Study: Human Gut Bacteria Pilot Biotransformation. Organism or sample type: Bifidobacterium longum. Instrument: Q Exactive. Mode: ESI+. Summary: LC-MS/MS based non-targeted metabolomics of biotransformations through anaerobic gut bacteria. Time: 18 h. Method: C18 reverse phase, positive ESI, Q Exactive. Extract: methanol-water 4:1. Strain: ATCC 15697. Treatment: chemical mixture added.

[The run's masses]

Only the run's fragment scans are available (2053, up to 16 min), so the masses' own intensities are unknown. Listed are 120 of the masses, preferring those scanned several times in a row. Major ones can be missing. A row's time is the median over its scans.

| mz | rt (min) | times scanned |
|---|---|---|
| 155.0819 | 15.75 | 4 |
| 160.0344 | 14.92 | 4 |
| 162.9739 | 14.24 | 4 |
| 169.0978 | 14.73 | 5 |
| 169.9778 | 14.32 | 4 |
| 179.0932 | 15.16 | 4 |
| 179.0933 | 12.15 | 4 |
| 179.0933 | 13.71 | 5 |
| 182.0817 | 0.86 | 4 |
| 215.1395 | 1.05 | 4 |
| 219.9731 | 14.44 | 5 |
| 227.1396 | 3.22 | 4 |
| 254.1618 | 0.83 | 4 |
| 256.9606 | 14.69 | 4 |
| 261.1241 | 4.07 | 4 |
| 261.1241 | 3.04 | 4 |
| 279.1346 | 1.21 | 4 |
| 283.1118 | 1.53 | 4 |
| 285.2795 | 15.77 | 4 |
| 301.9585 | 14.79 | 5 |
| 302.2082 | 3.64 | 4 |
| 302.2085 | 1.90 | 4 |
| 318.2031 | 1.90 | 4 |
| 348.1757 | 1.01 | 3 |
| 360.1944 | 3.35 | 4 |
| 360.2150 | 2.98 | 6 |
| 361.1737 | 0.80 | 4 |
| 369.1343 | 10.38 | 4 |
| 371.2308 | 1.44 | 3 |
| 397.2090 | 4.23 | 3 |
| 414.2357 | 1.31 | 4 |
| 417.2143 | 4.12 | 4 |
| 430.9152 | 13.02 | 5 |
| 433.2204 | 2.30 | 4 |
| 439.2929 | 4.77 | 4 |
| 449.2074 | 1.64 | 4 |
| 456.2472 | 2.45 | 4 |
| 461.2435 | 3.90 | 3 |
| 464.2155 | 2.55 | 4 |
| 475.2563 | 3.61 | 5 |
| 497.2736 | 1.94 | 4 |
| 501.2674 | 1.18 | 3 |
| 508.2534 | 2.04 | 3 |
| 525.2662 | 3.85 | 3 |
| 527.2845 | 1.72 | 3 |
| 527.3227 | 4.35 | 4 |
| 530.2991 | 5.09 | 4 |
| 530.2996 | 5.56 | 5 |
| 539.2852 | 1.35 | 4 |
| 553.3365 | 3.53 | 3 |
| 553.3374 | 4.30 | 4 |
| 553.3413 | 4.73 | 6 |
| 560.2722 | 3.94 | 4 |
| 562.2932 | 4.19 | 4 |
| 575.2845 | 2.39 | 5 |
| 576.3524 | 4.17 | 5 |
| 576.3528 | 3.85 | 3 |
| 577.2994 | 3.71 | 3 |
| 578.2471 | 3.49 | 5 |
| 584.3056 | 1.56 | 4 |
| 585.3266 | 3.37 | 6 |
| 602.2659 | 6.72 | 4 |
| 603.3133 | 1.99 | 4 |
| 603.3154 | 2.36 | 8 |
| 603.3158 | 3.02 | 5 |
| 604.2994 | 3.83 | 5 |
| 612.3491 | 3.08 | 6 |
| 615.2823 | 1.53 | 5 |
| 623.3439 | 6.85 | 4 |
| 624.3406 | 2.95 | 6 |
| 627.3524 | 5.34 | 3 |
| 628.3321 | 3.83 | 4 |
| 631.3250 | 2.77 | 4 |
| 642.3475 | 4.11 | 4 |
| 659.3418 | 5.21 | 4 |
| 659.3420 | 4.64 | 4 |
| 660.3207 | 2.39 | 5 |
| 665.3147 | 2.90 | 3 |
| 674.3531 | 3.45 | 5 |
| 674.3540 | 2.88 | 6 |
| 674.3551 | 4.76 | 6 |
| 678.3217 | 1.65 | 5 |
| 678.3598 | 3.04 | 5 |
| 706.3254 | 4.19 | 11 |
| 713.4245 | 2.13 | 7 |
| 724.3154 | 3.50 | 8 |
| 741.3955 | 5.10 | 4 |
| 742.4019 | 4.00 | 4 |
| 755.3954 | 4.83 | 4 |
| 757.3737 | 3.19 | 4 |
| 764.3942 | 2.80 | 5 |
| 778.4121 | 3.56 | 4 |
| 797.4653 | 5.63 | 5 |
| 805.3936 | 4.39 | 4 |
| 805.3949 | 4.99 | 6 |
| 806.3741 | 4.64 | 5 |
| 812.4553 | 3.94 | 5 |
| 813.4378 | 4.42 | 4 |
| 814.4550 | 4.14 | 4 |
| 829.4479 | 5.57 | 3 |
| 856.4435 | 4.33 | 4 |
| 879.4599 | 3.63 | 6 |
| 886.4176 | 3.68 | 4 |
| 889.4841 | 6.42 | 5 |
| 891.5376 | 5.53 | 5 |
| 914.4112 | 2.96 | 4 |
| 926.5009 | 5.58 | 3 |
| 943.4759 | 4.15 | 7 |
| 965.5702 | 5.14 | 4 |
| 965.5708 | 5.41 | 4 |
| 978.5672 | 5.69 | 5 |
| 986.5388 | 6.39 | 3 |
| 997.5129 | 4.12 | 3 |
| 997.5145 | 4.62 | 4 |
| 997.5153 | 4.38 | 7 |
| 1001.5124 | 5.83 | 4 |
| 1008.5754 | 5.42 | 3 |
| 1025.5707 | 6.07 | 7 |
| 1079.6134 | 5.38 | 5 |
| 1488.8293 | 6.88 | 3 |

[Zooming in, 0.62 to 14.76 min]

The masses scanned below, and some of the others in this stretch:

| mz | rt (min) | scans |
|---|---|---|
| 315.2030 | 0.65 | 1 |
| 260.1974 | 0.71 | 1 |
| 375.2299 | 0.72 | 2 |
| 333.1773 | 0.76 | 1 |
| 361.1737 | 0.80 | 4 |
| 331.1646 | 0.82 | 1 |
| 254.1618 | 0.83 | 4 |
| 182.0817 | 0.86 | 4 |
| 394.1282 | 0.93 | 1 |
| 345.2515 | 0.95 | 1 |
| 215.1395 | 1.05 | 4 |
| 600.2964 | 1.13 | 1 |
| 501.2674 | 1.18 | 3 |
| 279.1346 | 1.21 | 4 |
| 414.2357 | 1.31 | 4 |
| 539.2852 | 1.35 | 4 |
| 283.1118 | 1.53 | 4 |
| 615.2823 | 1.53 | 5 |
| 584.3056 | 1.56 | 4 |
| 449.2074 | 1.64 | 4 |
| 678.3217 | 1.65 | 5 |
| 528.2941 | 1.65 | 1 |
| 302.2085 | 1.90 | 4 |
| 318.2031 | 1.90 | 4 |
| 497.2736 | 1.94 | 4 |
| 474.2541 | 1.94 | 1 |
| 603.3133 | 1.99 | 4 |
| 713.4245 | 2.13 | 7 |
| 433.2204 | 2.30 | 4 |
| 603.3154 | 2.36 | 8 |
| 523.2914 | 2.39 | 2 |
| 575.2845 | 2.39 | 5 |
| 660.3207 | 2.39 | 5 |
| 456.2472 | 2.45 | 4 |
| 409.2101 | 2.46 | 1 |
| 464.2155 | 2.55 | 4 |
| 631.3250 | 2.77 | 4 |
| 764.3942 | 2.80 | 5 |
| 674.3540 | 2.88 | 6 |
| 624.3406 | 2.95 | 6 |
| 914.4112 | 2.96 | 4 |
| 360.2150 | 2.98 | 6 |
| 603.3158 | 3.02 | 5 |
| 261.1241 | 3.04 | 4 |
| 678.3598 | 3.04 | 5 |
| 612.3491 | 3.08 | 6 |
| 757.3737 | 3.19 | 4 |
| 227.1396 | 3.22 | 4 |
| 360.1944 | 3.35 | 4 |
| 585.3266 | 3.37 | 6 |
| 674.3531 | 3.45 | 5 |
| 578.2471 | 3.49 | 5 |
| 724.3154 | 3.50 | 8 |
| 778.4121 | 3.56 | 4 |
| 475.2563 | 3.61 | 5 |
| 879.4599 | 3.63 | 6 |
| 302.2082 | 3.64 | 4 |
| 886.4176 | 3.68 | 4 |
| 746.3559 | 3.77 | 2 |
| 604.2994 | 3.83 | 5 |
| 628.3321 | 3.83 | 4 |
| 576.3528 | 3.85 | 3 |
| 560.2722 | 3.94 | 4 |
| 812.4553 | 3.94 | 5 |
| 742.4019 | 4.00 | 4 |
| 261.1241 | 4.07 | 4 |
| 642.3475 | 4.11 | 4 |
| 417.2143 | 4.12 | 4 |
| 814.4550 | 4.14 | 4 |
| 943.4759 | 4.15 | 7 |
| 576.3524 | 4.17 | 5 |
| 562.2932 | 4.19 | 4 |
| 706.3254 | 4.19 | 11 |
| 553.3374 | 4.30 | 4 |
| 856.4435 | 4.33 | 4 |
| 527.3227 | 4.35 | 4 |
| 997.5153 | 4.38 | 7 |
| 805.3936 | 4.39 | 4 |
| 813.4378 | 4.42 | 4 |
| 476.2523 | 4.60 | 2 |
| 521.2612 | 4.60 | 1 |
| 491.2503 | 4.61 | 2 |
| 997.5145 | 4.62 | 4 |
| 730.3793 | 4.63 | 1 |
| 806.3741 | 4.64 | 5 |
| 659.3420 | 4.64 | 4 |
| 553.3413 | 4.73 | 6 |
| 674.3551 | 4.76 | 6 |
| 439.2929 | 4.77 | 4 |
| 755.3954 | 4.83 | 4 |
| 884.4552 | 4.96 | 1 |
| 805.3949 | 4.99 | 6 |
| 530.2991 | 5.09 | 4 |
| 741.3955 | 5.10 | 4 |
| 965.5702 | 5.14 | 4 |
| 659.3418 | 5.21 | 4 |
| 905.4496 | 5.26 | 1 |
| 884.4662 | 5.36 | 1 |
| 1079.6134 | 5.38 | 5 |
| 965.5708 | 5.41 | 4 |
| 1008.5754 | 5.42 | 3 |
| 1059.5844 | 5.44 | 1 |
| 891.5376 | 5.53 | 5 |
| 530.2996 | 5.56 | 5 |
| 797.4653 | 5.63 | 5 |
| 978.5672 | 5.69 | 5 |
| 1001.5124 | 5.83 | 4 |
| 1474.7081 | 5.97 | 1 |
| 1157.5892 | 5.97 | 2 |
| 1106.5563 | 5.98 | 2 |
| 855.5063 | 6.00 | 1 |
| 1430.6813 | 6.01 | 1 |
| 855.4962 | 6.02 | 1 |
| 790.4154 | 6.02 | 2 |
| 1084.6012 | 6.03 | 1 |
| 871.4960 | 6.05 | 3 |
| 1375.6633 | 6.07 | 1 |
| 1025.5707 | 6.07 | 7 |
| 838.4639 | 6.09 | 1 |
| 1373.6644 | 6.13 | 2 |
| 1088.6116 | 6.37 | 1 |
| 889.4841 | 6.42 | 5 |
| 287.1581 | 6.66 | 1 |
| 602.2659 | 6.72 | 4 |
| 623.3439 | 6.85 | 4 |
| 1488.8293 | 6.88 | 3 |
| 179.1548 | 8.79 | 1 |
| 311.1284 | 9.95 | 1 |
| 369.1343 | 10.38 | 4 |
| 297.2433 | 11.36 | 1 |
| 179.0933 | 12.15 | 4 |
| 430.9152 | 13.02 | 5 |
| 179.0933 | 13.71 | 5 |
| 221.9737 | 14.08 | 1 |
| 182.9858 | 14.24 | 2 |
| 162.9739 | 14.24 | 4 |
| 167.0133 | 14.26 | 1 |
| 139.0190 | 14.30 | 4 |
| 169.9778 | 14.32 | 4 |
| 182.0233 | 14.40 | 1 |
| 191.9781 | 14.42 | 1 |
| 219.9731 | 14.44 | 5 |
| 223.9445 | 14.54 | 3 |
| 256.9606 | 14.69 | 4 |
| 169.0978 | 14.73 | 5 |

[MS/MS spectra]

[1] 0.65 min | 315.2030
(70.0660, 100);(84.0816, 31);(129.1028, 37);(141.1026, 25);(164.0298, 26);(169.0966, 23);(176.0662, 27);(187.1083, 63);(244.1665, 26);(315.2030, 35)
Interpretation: [M+H]+ of C14H26N4O4; probably alanylprolyllysine, CC(N)C(=O)N1CCCC1C(=O)NC(CCCCN)C(=O)O or a near isomer. Class: Polypeptides.
Chance of each structure for C14H26N4O4 [M+H]+:
  alanylprolyllysine, CC(N)C(=O)N1CCCC1C(=O)NC(CCCCN)C(=O)O 0.46
  none of these 0.54
Peak formulas, by exact mass:
  70.0660: C4H8N+
  84.0816: C5H10N+
  129.1028: C6H13N2O+
  141.1026: C7H13N2O+
  187.1083: C8H15N2O3+
  244.1665: C11H22N3O3+
  315.2030: C14H27N4O4+ (precursor)

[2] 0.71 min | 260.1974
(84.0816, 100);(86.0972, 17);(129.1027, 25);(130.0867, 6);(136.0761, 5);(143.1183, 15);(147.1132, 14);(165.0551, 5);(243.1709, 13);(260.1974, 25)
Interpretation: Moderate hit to H-Lys-Leu-OH, CC(C)CC(NC(=O)C(N)CCCCN)C(=O)O; C12H25N3O3 as [M+H]+. The formula is firmer than the structure. The spectrum does not separate it from Lysyl-Isoleucine (CCC(C)C(NC(=O)C(N)CCCCN)C(=O)O). Belongs to Carboxylic acids and derivatives.
Peak formulas, by exact mass:
  84.0816: C5H10N+
  86.0972: C5H12N+
  129.1027: C6H13N2O+
  130.0867: C6H12NO2+
  147.1132: C6H15N2O2+
  243.1709: C12H23N2O3+
  260.1974: C12H26N3O3+ (precursor)

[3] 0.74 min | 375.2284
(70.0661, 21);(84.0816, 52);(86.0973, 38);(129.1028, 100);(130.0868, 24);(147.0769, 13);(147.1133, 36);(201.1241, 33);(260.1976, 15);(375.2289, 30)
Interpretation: Formula only (level 4): C21H30N2O4, [M+H]+.
Peak formulas, by exact mass:
  70.0661: C4H8N+
  84.0816: C5H10N+
  86.0973: C5H12N+
  129.1028: C6H13N2O+
  130.0868: C6H12NO2+
  147.0769: C5H11N2O3+
  147.1133: C6H15N2O2+
  201.1241: C9H17N2O3+
  375.2289: C21H31N2O4+ (precursor)

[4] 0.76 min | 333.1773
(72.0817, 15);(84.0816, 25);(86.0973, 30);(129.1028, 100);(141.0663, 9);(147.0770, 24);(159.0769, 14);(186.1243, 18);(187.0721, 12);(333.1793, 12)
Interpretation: C13H25N4O6+; most likely C13H24N4O6 as [M+H]+. No structure assigned. Class: Polypeptides.
Peak formulas, by exact mass:
  72.0817: C4H10N+
  84.0816: C5H10N+
  86.0973: C5H12N+
  129.1028: C6H13N2O+
  141.0663: C6H9N2O2+
  147.0770: C5H11N2O3+
  159.0769: C6H11N2O3+
  186.1243: C8H16N3O2+
  187.0721: C7H11N2O4+
  333.1793: C13H25N4O6+ (precursor)

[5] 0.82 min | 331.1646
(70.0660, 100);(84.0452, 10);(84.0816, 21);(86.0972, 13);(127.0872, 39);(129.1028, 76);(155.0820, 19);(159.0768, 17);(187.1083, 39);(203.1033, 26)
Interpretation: Small ions: 159.0768 C6H11N2O3+, 155.0820 C7H11N2O2+, 129.1028 C6H13N2O+, 127.0872 C6H11N2O+, 86.0972 C5H12N+, 84.0816 C5H10N+, 84.0452 C4H6NO+. Often a marker: 84.0816 (lysine or pipecolate immonium); isomers are possible.

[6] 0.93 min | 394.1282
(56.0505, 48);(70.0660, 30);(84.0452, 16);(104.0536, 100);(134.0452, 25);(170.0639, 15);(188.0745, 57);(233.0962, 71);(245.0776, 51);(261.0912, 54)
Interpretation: C14H24N3O8S+; most likely C14H23N3O8S as [M+H]+. No structure assigned.
Chance of each structure for C14H23N3O8S [M+H]+:
  Met-Glu-Asp, CSCCC(N)C(=O)NC(CCC(=O)O)C(=O)NC(CC(=O)O)C(=O)O 0.47
  none of these 0.53
Peak formulas, by exact mass:
  56.0505: C3H6N+
  70.0660: C4H8N+
  84.0452: C4H6NO+
  104.0536: C4H10NS+
  134.0452: C4H8NO4+
  170.0639: C8H12NOS+
  188.0745: C8H14NO2S+
  233.0962: C9H17N2O3S+
  245.0776: C9H13N2O6+
  261.0912: C10H17N2O4S+

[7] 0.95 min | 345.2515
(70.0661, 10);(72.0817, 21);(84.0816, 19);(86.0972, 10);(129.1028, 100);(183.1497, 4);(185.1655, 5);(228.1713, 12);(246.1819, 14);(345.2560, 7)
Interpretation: C16H33N4O4+; most likely C16H32N4O4 as [M+H]+. No structure assigned. Class: Polypeptides.
Chance of each structure for C16H32N4O4 [M+H]+:
  Lys-Val-Val, CC(C)C(NC(=O)C(NC(=O)C(N)CCCCN)C(C)C)C(=O)O 0.44
  none of these 0.56
Peak formulas, by exact mass:
  70.0661: C4H8N+
  72.0817: C4H10N+
  84.0816: C5H10N+
  86.0972: C5H12N+
  129.1028: C6H13N2O+
  185.1655: C10H21N2O+
  228.1713: C11H22N3O2+
  246.1819: C11H24N3O3+

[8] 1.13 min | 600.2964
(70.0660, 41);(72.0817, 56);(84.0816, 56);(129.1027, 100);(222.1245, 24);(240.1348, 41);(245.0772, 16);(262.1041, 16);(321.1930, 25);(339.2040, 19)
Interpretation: Small ions: 129.1027 C6H13N2O+, 84.0816 C5H10N+. Often a marker: 84.0816 (lysine or pipecolate immonium); isomers are possible.

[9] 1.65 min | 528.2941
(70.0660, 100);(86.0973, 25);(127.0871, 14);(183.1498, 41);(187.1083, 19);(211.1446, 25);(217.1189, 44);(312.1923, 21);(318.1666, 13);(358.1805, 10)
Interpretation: Small ions: 127.0871 C6H11N2O+, 86.0973 C5H12N+. Often a marker: 86.0973 (leucine or isoleucine immonium); isomers are possible.

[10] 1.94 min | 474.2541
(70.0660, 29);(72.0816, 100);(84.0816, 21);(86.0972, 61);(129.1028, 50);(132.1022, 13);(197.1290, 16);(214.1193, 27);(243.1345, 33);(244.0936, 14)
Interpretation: Small ions: 132.1022 C6H14NO2+, 129.1028 C6H13N2O+, 86.0972 C5H12N+, 84.0816 C5H10N+, 72.0816 C4H10N+. Often a marker: 86.0972 (leucine or isoleucine immonium), 84.0816 (lysine or pipecolate immonium); isomers are possible.

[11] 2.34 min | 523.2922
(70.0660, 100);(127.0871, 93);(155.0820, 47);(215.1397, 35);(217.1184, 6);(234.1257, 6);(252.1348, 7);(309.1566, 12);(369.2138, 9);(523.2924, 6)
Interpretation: Small ions: 155.0820 C7H11N2O2+, 127.0871 C6H11N2O+.

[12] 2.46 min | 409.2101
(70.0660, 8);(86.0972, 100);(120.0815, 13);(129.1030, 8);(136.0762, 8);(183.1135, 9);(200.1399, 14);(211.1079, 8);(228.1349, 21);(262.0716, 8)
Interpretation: [M+H]+ of C19H28N4O6; a weak lead is Asn-Ile-Tyr, CCC(C)C(NC(=O)C(N)CC(N)=O)C(=O)NC(Cc1ccc(O)cc1)C(=O)O or something close to it. Class: Polypeptides.
Chance of each structure for C19H28N4O6 [M+H]+:
  Asn-Ile-Tyr, CCC(C)C(NC(=O)C(N)CC(N)=O)C(=O)NC(Cc1ccc(O)cc1)C(=O)O 0.17
  Asn-Leu-Tyr, CC(C)CC(NC(=O)C(N)CC(N)=O)C(=O)NC(Cc1ccc(O)cc1)C(=O)O 0.04
  Ile-Asn-Tyr, CCC(C)C(N)C(=O)NC(CC(N)=O)C(=O)NC(Cc1ccc(O)cc1)C(=O)O 0.04
  none of these 0.75
Peak formulas, by exact mass:
  70.0660: C4H8N+
  86.0972: C5H12N+
  120.0815: C8H10N+
  129.1030: C6H13N2O+
  136.0762: C8H10NO+
  183.1135: C9H15N2O2+
  200.1399: C9H18N3O2+
  211.1079: C10H15N2O3+
  228.1349: C10H18N3O3+
  262.0716: C13H12NO5+

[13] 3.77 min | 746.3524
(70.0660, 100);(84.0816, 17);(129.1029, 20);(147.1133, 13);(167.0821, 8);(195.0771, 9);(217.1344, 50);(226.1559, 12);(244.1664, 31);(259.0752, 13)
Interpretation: Ion formula probably C35H52N7O9S+.
Peak formulas, by exact mass:
  70.0660: C4H8N+
  84.0816: C5H10N+
  129.1029: C6H13N2O+
  147.1133: C6H15N2O2+
  167.0821: C8H11N2O2+
  195.0771: C9H11N2O3+
  217.1344: C13H17N2O+
  226.1559: C11H20N3O2+
  244.1664: C11H22N3O3+
  259.0752: C10H15N2O4S+

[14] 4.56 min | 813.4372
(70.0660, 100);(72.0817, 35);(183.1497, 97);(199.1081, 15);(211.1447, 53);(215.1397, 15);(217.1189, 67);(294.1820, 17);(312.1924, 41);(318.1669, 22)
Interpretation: C36H61N8O13+; most likely C36H60N8O13 as [M+H]+. No structure assigned. Class: Polypeptides.
Peak formulas, by exact mass:
  70.0660: C4H8N+
  72.0817: C4H10N+
  183.1497: C10H19N2O+
  199.1081: C9H15N2O3+
  211.1447: C11H19N2O2+
  215.1397: C10H19N2O3+
  217.1189: C9H17N2O4+
  294.1820: C15H24N3O3+
  312.1924: C15H26N3O4+
  318.1669: C13H24N3O6+

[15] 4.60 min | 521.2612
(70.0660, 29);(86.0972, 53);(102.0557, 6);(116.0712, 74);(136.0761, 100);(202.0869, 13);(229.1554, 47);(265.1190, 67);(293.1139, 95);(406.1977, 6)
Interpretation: C25H37N4O8+; most likely C25H36N4O8 as [M+H]+. No structure assigned. Class: Carboxylic acids and derivatives.
Chance of each structure for C25H36N4O8 [M+H]+:
  CCC(C)C(NC(=O)C(CCC(=O)O)NC(=O)C(N)Cc1ccc(O)cc1)C(=O)N1CCCC1C(=O)O (in silico) 0.08
  CC(C)CC(NC(=O)C(CCC(=O)O)NC(=O)C(N)Cc1ccc(O)cc1)C(=O)N1CCCC1C(=O)O (in silico) 0.07
  none of these 0.85
Peak formulas, by exact mass:
  70.0660: C4H8N+
  86.0972: C5H12N+
  102.0557: C4H8NO2+
  116.0712: C5H10NO2+
  136.0761: C8H10NO+
  202.0869: C12H12NO2+
  229.1554: C11H21N2O3+
  265.1190: C13H17N2O4+
  293.1139: C14H17N2O5+
  406.1977: C20H28N3O6+

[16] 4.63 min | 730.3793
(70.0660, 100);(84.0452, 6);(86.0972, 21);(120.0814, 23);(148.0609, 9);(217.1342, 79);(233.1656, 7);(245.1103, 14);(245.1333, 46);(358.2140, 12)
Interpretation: C35H52N7O10+; most likely C35H51N7O10 as [M+H]+. No structure assigned. Class: Polypeptides.
Chance of each structure for C35H51N7O10 [M+H]+:
  CC(C)CC(NC(=O)C(Cc1ccccc1)NC(=O)C1CCCN1)C(=O)NC(CCC(N)=O)C(=O)N1CCCC1C(=O)NC(CCC(=O)O)C(=O)O (in silico) 0.15
  none of these 0.85
Peak formulas, by exact mass:
  70.0660: C4H8N+
  84.0452: C4H6NO+
  86.0972: C5H12N+
  120.0814: C8H10N+
  148.0609: C5H10NO4+
  217.1342: C13H17N2O+
  233.1656: C14H21N2O+
  245.1103: C5H17N4O7+
  245.1333: C19H17+
  358.2140: C20H28N3O3+

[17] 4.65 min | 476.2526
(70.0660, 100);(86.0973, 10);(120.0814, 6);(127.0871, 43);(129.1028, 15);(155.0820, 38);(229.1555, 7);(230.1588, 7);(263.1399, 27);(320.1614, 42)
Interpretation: C23H34N5O6+; most likely C23H33N5O6 as [M+H]+. No structure assigned. Class: Polypeptides.
Chance of each structure for C23H33N5O6 [M+H]+:
  CC(C)C(NC(=O)CN)C(=O)NCC(=O)N1CCCC1C(=O)NC(Cc1ccccc1)C(=O)O (in silico) 0.12
  none of these 0.88
Peak formulas, by exact mass:
  70.0660: C4H8N+
  86.0973: C5H12N+
  120.0814: C8H10N+
  127.0871: C6H11N2O+
  129.1028: C6H13N2O+
  155.0820: C7H11N2O2+
  229.1555: C11H21N2O3+
  263.1399: C14H19N2O3+
  320.1614: C16H22N3O4+

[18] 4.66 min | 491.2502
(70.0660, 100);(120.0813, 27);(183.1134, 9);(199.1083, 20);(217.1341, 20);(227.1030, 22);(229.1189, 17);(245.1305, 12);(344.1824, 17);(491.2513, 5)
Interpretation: C24H35N4O7+; most likely C24H34N4O7 as [M+H]+. No structure assigned. Class: Polypeptides.
Chance of each structure for C24H34N4O7 [M+H]+:
  CC(C)C(NC(=O)C(CCC(=O)O)NC(=O)C1CCCN1C(=O)C(N)Cc1ccccc1)C(=O)O (in silico) 0.23
  none of these 0.77
Peak formulas, by exact mass:
  70.0660: C4H8N+
  120.0813: C8H10N+
  183.1134: C9H15N2O2+
  199.1083: C9H15N2O3+
  217.1341: C13H17N2O+
  227.1030: C10H15N2O4+
  229.1189: C10H17N2O4+
  344.1824: C15H26N3O6+
  491.2513: C24H35N4O7+ (precursor)

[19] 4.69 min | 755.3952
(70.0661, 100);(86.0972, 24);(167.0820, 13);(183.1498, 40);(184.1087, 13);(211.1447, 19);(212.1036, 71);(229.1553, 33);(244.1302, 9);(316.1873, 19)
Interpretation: C33H55N8O12+; most likely C33H54N8O12 as [M+H]+. No structure assigned. Class: Peptidomimetics.
Chance of each structure for C33H54N8O12 [M+H]+:
  CCC(C)C(NC(=O)C1CCCN1C(=O)C(CC(N)=O)NC(=O)C1CCCN1C(=O)C(NC(=O)C(CC(=O)O)NC(=O)C(N)CO)C(C)CC)C(=O)O (in silico) 0.10
  none of these 0.90
Peak formulas, by exact mass:
  70.0661: C4H8N+
  86.0972: C5H12N+
  167.0820: C8H11N2O2+
  183.1498: C10H19N2O+
  184.1087: C8H14N3O2+
  211.1447: C11H19N2O2+
  212.1036: C9H14N3O3+
  229.1553: C11H21N2O3+
  244.1302: C10H18N3O4+
  316.1873: C14H26N3O5+

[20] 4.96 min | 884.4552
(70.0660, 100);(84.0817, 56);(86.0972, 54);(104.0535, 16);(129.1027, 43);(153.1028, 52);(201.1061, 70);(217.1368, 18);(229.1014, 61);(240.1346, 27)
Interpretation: Small ions: 153.1028 C8H13N2O+, 129.1027 C6H13N2O+, 86.0972 C5H12N+. Often a marker: 86.0972 (leucine or isoleucine immonium); isomers are possible.

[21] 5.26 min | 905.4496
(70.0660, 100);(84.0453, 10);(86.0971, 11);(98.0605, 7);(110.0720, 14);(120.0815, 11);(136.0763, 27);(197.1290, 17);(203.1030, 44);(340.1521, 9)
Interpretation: Small ions: 136.0763 C8H10NO+, 120.0815 C8H10N+, 110.0720 C5H8N3+, 98.0605 C5H8NO+, 86.0971 C5H12N+, 84.0453 C4H6NO+. Often a marker: 136.0763 (tyrosine immonium); isomers are possible.

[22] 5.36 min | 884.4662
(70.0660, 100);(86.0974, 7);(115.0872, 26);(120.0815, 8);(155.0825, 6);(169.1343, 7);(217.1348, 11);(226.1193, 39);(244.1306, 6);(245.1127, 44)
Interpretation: Small ions: 169.1343 C9H17N2O+, 155.0825 C7H11N2O2+, 120.0815 C8H10N+, 115.0872 C5H11N2O+.

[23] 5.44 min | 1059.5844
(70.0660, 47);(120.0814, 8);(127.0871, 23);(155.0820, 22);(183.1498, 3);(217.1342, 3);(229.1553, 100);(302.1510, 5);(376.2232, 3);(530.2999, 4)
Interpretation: Small ions: 155.0820 C7H11N2O2+, 127.0871 C6H11N2O+, 120.0814 C8H10N+.

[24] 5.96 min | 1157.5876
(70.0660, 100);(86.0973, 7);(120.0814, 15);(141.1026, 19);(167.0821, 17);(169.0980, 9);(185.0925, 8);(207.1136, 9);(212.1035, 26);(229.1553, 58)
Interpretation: Ion formula probably C53H81N12O17+.
Peak formulas, by exact mass:
  70.0660: C4H8N+
  86.0973: C5H12N+
  120.0814: C8H10N+
  141.1026: C7H13N2O+
  167.0821: C8H11N2O2+
  169.0980: C8H13N2O2+
  185.0925: C8H13N2O3+
  207.1136: C11H15N2O2+
  212.1035: C9H14N3O3+
  229.1553: C11H21N2O3+

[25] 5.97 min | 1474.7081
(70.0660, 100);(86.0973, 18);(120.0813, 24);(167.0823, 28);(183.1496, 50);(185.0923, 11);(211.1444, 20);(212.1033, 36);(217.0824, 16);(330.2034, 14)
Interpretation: Small ions: 167.0823 C8H11N2O2+, 120.0813 C8H10N+, 86.0973 C5H12N+. Often a marker: 120.0813 (phenylalanine immonium), 86.0973 (leucine or isoleucine immonium); isomers are possible.

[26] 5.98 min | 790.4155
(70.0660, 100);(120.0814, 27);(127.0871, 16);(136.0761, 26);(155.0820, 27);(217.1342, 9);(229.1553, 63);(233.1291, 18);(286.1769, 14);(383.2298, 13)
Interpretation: [M+H]+ of C41H55N7O9; a weak lead is CCC(C)C(NC(=O)C1CCCN1C(=O)CNC(=O)C1CCCN1C(=O)C(Cc1ccccc1)NC(=O)C1CCCN1C(=O)C(N)Cc1ccc(O)cc1)C(=O)O or something close to it.
Peak formulas, by exact mass:
  70.0660: C4H8N+
  120.0814: C8H10N+
  127.0871: C6H11N2O+
  136.0761: C8H10NO+
  155.0820: C7H11N2O2+
  217.1342: C13H17N2O+
  229.1553: C11H21N2O3+
  233.1291: C13H17N2O2+
  286.1769: C13H24N3O4+

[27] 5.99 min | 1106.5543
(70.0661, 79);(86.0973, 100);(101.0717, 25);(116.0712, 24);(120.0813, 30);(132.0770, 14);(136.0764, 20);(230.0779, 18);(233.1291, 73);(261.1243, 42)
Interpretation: Ion formula probably C53H76N11O15+. This scan alone may not settle the call.
Peak formulas, by exact mass:
  70.0661: C4H8N+
  86.0973: C5H12N+
  101.0717: C4H9N2O+
  116.0712: C5H10NO2+
  120.0813: C8H10N+
  132.0770: C4H10N3O2+
  136.0764: C8H10NO+
  230.0779: C8H12N3O5+
  233.1291: C13H17N2O2+
  261.1243: C14H17N2O3+

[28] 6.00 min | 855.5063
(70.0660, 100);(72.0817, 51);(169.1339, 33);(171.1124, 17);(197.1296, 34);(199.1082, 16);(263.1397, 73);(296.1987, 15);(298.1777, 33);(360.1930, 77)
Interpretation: Small ions: 169.1339 C9H17N2O+.

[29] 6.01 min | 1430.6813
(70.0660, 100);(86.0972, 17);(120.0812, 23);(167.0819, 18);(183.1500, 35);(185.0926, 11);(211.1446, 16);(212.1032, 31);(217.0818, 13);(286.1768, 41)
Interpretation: Small ions: 167.0819 C8H11N2O2+, 120.0812 C8H10N+, 86.0972 C5H12N+. Often a marker: 120.0812 (phenylalanine immonium), 86.0972 (leucine or isoleucine immonium); isomers are possible.

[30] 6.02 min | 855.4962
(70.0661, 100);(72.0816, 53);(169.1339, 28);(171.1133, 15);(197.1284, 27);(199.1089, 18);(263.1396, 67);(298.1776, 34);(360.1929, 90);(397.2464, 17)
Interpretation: [M+H]+ of C43H66N8O10; a weak lead is CC(C)C(NC(=O)C(NC(=O)C1CCCN1C(=O)C(N)C(C)O)C(C)C)C(=O)NC(C(=O)N1CCCC1C(=O)N1CCCC1C(=O)NC(Cc1ccccc1)C(=O)O)C(C)C or something close to it. Class: Polypeptides.
Peak formulas, by exact mass:
  70.0661: C4H8N+
  72.0816: C4H10N+
  169.1339: C9H17N2O+
  171.1133: C8H15N2O2+
  197.1284: C10H17N2O2+
  199.1089: C9H15N2O3+
  263.1396: C14H19N2O3+
  360.1929: C19H26N3O4+

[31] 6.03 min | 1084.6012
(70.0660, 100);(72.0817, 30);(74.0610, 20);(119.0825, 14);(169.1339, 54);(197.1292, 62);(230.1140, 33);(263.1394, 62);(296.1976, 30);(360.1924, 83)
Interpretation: Small ions: 169.1339 C9H17N2O+, 119.0825 C4H11N2O2+.

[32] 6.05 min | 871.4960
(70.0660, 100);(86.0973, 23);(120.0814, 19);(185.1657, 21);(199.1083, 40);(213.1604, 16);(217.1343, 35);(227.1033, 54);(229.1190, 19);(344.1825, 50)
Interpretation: Ion formula probably C43H67N8O11+.
Peak formulas, by exact mass:
  70.0660: C4H8N+
  86.0973: C5H12N+
  120.0814: C8H10N+
  185.1657: C10H21N2O+
  199.1083: C9H15N2O3+
  213.1604: C11H21N2O2+
  217.1343: C13H17N2O+
  227.1033: C10H15N2O4+
  229.1190: C10H17N2O4+
  344.1825: C15H26N3O6+

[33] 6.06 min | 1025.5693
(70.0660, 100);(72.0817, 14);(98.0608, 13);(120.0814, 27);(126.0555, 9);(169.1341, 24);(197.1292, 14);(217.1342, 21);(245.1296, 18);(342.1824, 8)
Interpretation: Ion formula probably C50H77N10O13+.
Peak formulas, by exact mass:
  70.0660: C4H8N+
  72.0817: C4H10N+
  98.0608: C5H8NO+
  120.0814: C8H10N+
  126.0555: C6H8NO2+
  169.1341: C9H17N2O+
  197.1292: C10H17N2O2+
  217.1342: C13H17N2O+
  245.1296: C14H17N2O2+
  342.1824: C19H24N3O3+

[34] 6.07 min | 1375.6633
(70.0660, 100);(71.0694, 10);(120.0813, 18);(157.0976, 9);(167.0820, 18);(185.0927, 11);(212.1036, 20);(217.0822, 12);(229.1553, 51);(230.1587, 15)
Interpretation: Small ions: 167.0820 C8H11N2O2+, 157.0976 C7H13N2O2+, 120.0813 C8H10N+. Often a marker: 120.0813 (phenylalanine immonium); isomers are possible.

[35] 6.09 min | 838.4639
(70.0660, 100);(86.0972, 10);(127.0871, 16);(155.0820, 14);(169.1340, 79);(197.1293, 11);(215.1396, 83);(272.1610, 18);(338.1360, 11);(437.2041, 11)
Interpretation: Small ions: 169.1340 C9H17N2O+, 155.0820 C7H11N2O2+, 127.0871 C6H11N2O+, 86.0972 C5H12N+.

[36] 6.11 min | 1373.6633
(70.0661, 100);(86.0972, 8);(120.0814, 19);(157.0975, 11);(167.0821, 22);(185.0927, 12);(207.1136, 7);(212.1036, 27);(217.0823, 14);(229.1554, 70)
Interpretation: Small ions: 167.0821 C8H11N2O2+, 157.0975 C7H13N2O2+, 120.0814 C8H10N+, 86.0972 C5H12N+. Often a marker: 120.0814 (phenylalanine immonium); isomers are possible.

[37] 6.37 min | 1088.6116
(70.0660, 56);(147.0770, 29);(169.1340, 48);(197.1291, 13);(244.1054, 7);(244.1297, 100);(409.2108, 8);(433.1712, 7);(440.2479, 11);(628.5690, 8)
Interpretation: Small ions: 169.1340 C9H17N2O+, 147.0770 C5H11N2O3+.

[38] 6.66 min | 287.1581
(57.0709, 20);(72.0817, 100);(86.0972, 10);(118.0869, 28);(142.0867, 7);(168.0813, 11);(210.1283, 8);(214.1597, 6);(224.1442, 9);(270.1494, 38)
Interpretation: Small ions: 118.0869 C5H12NO2+, 86.0972 C5H12N+.

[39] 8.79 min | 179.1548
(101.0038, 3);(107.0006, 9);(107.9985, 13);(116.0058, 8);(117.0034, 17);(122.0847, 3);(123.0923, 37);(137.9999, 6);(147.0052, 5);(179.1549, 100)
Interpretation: C11H19N2+; most likely C11H18N2 as [M+H]+. No structure assigned.

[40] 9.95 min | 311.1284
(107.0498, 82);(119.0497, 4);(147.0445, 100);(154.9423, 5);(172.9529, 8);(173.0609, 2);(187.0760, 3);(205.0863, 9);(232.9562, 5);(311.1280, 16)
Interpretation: [M+H]+ of C19H18O4; best candidate, uncertain: 5-hydroxy-1,7-bis(4-hydroxyphenyl)hepta-4,6-dien-3-one, O=C(C=C(O)C=Cc1ccc(O)cc1)CCc1ccc(O)cc1. Class: Diarylheptanoids.
Chance of each structure for C19H18O4 [M+H]+:
  5-hydroxy-1,7-bis(4-hydroxyphenyl)hepta-4,6-dien-3-one, O=C(C=C(O)C=Cc1ccc(O)cc1)CCc1ccc(O)cc1 0.69
  O=C1C=C(c2ccc(O)cc2)OC(CCc2ccc(O)cc2)C1 0.05
  none of these 0.26
Peak formulas, by exact mass:
  107.0498: C7H7O+
  147.0445: C9H7O2+
  205.0863: C12H13O3+
  311.1280: C19H19O4+ (precursor)

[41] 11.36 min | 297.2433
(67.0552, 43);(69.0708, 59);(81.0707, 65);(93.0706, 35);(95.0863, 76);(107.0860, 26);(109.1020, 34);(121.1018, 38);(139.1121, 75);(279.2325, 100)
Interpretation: Likely the lipid FA 18:2;O (C18H32O3, [M+H]+).
Peak formulas, by exact mass:
  67.0552: C5H7+
  69.0708: C5H9+
  81.0707: C6H9+
  93.0706: C7H9+
  95.0863: C7H11+
  107.0860: C8H11+
  109.1020: C8H13+
  121.1018: C9H13+
  139.1121: C9H15O+
  279.2325: C18H31O2+

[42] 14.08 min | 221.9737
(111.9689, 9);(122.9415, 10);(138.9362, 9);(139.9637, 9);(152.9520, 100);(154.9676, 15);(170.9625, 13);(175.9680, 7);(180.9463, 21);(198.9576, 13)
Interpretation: Likely inorganic or metal-containing ion.

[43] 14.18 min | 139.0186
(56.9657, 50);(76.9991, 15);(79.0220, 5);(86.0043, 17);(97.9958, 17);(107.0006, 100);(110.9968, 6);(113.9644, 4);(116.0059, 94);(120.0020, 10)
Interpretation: Probably not a sample metabolite as such: calcium adduct ion, CaC4H7N2O+. This scan alone may not settle the call.

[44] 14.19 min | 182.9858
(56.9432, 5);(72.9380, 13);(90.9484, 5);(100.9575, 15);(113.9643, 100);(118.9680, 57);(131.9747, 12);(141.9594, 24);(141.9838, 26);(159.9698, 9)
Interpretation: Probably not a sample metabolite as such: iron adduct ion, FeC5H7N2O2+.

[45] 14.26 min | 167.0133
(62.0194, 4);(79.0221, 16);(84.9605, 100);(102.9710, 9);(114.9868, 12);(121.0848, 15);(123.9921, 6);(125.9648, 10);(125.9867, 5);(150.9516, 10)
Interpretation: Likely inorganic or metal-containing ion.

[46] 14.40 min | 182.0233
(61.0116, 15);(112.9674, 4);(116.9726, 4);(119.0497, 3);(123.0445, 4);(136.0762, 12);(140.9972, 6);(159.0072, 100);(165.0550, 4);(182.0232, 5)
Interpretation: Likely inorganic or metal-containing ion. This scan alone may not settle the call.

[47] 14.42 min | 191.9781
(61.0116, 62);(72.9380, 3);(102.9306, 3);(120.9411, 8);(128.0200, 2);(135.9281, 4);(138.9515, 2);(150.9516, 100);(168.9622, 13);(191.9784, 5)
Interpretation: Likely inorganic or metal-containing ion.

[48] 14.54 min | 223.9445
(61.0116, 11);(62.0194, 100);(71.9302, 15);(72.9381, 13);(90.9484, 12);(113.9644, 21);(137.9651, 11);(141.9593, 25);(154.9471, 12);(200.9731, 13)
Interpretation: Likely inorganic or metal-containing ion.

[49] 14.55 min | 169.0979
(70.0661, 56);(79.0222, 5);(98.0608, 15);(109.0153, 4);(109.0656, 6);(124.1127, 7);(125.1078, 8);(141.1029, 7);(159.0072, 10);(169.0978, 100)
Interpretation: [M+H]+ of C8H12N2O2; a weak lead is Cyclo(-Ala-Pro), CC1N=C(O)C2CCCN2C1=O or something close to it. Class: Carboxylic acids and derivatives.
Chance of each structure for C8H12N2O2 [M+H]+:
  Cyclo(-Ala-Pro), CC1N=C(O)C2CCCN2C1=O 0.39
  none of these 0.61
Peak formulas, by exact mass:
  70.0661: C4H8N+
  98.0608: C5H8NO+
  109.0656: C7H9O+
  125.1078: C7H13N2+
  141.1029: C7H13N2O+
  169.0978: C8H13N2O2+ (precursor)

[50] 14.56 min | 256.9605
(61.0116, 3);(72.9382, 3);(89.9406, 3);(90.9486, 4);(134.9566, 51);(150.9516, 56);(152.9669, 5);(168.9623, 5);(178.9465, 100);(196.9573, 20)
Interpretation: Likely inorganic or metal-containing ion.

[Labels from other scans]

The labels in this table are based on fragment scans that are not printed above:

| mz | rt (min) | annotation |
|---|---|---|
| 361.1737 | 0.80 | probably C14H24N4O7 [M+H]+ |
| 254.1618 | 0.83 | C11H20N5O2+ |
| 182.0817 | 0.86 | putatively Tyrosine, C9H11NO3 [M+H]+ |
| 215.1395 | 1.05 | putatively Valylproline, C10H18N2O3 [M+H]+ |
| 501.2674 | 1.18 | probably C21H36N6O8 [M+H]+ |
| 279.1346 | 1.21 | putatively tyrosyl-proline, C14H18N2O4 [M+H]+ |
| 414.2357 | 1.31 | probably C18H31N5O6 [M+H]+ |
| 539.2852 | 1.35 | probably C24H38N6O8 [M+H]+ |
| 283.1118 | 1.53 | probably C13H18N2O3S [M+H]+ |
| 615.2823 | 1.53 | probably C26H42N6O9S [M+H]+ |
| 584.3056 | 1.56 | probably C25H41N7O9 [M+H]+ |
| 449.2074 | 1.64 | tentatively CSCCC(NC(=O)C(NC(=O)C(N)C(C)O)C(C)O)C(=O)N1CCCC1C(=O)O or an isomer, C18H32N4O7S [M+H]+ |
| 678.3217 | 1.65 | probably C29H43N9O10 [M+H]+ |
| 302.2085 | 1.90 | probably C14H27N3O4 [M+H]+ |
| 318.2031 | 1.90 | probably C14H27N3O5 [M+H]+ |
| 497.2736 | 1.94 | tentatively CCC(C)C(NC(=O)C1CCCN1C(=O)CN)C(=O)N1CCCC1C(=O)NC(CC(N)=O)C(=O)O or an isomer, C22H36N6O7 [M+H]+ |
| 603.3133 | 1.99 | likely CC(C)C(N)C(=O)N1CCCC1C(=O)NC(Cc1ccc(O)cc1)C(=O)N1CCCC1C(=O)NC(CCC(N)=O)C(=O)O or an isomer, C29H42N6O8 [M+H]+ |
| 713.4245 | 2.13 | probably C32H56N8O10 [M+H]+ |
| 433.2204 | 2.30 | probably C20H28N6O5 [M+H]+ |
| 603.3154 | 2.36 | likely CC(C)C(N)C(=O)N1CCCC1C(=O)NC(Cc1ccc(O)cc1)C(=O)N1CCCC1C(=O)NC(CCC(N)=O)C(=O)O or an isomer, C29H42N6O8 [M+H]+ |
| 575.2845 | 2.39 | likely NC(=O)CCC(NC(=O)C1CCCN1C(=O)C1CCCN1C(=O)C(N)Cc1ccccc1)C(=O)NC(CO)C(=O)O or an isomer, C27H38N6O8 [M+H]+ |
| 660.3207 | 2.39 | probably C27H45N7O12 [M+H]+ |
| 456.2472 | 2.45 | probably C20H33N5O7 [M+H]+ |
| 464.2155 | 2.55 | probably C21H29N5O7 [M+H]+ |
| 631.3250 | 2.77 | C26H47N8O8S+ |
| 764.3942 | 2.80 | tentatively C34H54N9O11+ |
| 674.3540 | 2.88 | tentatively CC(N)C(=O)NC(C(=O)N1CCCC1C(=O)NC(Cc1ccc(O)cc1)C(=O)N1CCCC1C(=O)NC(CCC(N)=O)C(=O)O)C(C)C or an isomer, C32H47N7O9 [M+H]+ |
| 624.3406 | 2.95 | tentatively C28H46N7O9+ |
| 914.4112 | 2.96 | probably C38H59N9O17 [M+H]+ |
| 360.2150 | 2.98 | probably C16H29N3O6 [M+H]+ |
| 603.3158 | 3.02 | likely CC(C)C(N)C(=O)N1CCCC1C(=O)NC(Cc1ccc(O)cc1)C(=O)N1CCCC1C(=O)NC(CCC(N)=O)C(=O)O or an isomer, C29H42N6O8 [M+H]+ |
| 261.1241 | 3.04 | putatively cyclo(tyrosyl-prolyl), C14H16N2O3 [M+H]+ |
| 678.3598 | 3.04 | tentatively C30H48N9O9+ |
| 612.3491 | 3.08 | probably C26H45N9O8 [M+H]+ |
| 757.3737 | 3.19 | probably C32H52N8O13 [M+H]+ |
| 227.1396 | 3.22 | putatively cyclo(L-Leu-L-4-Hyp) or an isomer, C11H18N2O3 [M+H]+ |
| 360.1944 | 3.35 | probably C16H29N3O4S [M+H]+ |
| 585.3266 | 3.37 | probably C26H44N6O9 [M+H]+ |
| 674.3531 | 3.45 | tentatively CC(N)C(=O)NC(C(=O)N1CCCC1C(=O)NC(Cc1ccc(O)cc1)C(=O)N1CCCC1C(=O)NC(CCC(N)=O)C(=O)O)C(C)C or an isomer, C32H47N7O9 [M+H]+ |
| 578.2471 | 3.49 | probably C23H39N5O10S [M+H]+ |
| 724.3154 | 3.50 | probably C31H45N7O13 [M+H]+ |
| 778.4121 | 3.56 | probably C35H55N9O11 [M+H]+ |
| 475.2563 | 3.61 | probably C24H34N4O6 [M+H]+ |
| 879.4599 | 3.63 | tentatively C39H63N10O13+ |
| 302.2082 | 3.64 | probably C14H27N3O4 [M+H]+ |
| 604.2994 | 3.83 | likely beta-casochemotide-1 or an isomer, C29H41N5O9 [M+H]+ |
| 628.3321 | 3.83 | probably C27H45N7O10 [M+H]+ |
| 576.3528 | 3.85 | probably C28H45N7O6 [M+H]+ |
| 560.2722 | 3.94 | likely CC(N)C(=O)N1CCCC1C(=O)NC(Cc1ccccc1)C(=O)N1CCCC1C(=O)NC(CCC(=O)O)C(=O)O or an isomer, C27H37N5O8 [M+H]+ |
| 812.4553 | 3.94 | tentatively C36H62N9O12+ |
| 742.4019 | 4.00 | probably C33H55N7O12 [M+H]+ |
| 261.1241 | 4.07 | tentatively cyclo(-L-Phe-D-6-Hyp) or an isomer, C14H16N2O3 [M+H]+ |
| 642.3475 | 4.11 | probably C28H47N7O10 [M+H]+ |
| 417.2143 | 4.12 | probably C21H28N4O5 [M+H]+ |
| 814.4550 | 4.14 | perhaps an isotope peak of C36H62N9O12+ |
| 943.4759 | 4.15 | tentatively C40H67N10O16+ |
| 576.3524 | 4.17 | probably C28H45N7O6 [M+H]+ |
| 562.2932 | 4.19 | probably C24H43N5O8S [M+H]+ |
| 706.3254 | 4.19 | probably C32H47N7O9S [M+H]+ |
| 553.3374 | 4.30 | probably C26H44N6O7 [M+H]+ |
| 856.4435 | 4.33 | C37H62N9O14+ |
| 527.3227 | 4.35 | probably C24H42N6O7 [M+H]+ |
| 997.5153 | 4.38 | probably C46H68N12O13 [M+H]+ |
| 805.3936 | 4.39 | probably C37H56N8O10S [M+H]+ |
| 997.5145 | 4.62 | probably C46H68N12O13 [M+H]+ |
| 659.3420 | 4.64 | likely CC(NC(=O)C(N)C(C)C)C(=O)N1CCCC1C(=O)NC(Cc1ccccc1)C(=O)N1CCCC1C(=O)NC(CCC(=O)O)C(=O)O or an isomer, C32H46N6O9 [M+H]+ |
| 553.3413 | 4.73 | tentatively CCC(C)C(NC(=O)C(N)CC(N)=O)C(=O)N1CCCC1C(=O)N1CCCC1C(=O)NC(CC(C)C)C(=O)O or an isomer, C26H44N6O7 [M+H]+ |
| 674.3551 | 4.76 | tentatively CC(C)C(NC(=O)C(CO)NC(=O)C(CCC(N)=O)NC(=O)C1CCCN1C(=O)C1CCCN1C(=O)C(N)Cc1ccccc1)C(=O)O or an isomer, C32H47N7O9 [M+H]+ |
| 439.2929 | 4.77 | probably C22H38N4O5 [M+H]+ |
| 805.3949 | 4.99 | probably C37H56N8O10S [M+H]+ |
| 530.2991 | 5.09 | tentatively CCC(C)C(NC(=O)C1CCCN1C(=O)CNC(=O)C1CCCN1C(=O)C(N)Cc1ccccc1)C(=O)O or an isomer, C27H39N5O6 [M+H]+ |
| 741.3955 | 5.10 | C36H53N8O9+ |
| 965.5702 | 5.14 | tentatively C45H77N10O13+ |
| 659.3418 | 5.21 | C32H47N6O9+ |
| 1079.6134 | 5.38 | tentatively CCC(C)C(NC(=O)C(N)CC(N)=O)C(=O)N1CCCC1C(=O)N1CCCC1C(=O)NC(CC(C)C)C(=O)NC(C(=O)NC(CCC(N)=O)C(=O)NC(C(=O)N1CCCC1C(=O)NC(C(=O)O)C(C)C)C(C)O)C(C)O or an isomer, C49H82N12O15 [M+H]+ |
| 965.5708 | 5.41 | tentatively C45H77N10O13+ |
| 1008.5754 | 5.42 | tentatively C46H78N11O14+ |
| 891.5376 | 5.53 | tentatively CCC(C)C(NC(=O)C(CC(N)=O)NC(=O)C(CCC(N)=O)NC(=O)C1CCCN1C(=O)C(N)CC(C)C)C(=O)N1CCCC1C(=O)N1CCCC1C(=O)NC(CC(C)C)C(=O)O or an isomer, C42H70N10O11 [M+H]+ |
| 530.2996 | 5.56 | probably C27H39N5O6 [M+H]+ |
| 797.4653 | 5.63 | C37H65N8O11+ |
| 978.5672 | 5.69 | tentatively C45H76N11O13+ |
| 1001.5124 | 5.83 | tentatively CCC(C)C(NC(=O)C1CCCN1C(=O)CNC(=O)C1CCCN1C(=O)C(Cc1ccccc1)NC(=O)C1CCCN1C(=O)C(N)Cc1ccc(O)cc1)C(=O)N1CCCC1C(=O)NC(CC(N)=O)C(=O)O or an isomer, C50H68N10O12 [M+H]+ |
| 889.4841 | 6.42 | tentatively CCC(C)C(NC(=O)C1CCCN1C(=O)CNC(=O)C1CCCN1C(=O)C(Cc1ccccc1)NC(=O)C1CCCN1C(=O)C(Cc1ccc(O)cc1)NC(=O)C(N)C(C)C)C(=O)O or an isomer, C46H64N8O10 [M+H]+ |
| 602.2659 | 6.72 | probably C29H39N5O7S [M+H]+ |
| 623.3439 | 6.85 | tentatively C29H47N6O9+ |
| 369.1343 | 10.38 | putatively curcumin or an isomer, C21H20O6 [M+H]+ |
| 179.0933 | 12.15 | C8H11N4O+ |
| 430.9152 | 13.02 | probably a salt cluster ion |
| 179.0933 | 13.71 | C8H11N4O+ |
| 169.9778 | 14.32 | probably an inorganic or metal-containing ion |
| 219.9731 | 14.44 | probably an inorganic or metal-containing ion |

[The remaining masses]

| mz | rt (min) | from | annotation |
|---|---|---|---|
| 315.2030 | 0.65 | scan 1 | likely alanylprolyllysine or an isomer, C14H26N4O4 [M+H]+ |
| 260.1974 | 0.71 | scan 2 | tentatively H-Lys-Leu-OH or an isomer, C12H25N3O3 [M+H]+ |
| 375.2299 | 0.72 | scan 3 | probably C21H30N2O4 [M+H]+ |
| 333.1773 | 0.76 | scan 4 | probably C13H24N4O6 [M+H]+ |
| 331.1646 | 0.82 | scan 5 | unlabelled |
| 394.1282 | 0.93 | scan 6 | probably C14H23N3O8S [M+H]+ |
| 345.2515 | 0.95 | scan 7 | probably C16H32N4O4 [M+H]+ |
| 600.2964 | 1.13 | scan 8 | unlabelled |
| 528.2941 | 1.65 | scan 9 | unlabelled |
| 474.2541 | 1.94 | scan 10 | unlabelled |
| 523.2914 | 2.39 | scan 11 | unlabelled |
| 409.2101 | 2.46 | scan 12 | tentatively Asn-Ile-Tyr or an isomer, C19H28N4O6 [M+H]+ |
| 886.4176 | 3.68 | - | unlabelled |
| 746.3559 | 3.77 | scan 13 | tentatively C35H52N7O9S+ |
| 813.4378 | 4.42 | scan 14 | probably C36H60N8O13 [M+H]+ |
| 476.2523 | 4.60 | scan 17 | probably C23H33N5O6 [M+H]+ |
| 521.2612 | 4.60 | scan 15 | probably C25H36N4O8 [M+H]+ |
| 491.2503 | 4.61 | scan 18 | probably C24H34N4O7 [M+H]+ |
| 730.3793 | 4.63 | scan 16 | probably C35H51N7O10 [M+H]+ |
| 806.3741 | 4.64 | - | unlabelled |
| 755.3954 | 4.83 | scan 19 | probably C33H54N8O12 [M+H]+ |
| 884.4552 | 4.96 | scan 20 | unlabelled |
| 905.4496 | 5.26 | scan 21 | unlabelled |
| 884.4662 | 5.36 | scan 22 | unlabelled |
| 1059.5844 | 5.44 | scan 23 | unlabelled |
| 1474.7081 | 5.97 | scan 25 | unlabelled |
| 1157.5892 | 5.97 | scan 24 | tentatively C53H81N12O17+ |
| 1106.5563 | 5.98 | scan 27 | tentatively C53H76N11O15+ |
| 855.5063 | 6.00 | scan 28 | unlabelled |
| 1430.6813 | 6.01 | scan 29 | unlabelled |
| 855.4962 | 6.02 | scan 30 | tentatively CC(C)C(NC(=O)C(NC(=O)C1CCCN1C(=O)C(N)C(C)O)C(C)C)C(=O)NC(C(=O)N1CCCC1C(=O)N1CCCC1C(=O)NC(Cc1ccccc1)C(=O)O)C(C)C or an isomer, C43H66N8O10 [M+H]+ |
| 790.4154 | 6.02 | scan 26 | tentatively CCC(C)C(NC(=O)C1CCCN1C(=O)CNC(=O)C1CCCN1C(=O)C(Cc1ccccc1)NC(=O)C1CCCN1C(=O)C(N)Cc1ccc(O)cc1)C(=O)O or an isomer, C41H55N7O9 [M+H]+ |
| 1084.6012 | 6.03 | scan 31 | unlabelled |
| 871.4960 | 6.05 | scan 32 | tentatively C43H67N8O11+ |
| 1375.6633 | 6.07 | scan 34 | unlabelled |
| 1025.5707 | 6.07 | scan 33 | tentatively C50H77N10O13+ |
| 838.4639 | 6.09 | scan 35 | unlabelled |
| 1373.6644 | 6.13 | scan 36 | unlabelled |
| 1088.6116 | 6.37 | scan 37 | unlabelled |
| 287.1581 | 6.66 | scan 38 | unlabelled |
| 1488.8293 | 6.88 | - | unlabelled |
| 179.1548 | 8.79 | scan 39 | probably C11H18N2 [M+H]+ |
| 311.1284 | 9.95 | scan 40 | tentatively 5-hydroxy-1,7-bis(4-hydroxyphenyl)hepta-4,6-dien-3-one, C19H18O4 [M+H]+ |
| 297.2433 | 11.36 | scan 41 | likely FA 18:2;O, C18H32O3 [M+H]+ |
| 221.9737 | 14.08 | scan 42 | probably an inorganic or metal-containing ion |
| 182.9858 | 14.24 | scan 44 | probably an iron adduct ion |
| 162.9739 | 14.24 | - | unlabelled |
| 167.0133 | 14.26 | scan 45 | probably an inorganic or metal-containing ion |
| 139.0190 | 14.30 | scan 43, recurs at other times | probably a calcium adduct ion (perhaps background, or a peak's tail) |
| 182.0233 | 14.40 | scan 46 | probably an inorganic or metal-containing ion |
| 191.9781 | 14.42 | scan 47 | probably an inorganic or metal-containing ion |
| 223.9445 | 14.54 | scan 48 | probably an inorganic or metal-containing ion |
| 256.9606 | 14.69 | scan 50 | probably an inorganic or metal-containing ion |
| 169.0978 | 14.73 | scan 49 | tentatively Cyclo(-Ala-Pro) or an isomer, C8H12N2O2 [M+H]+ |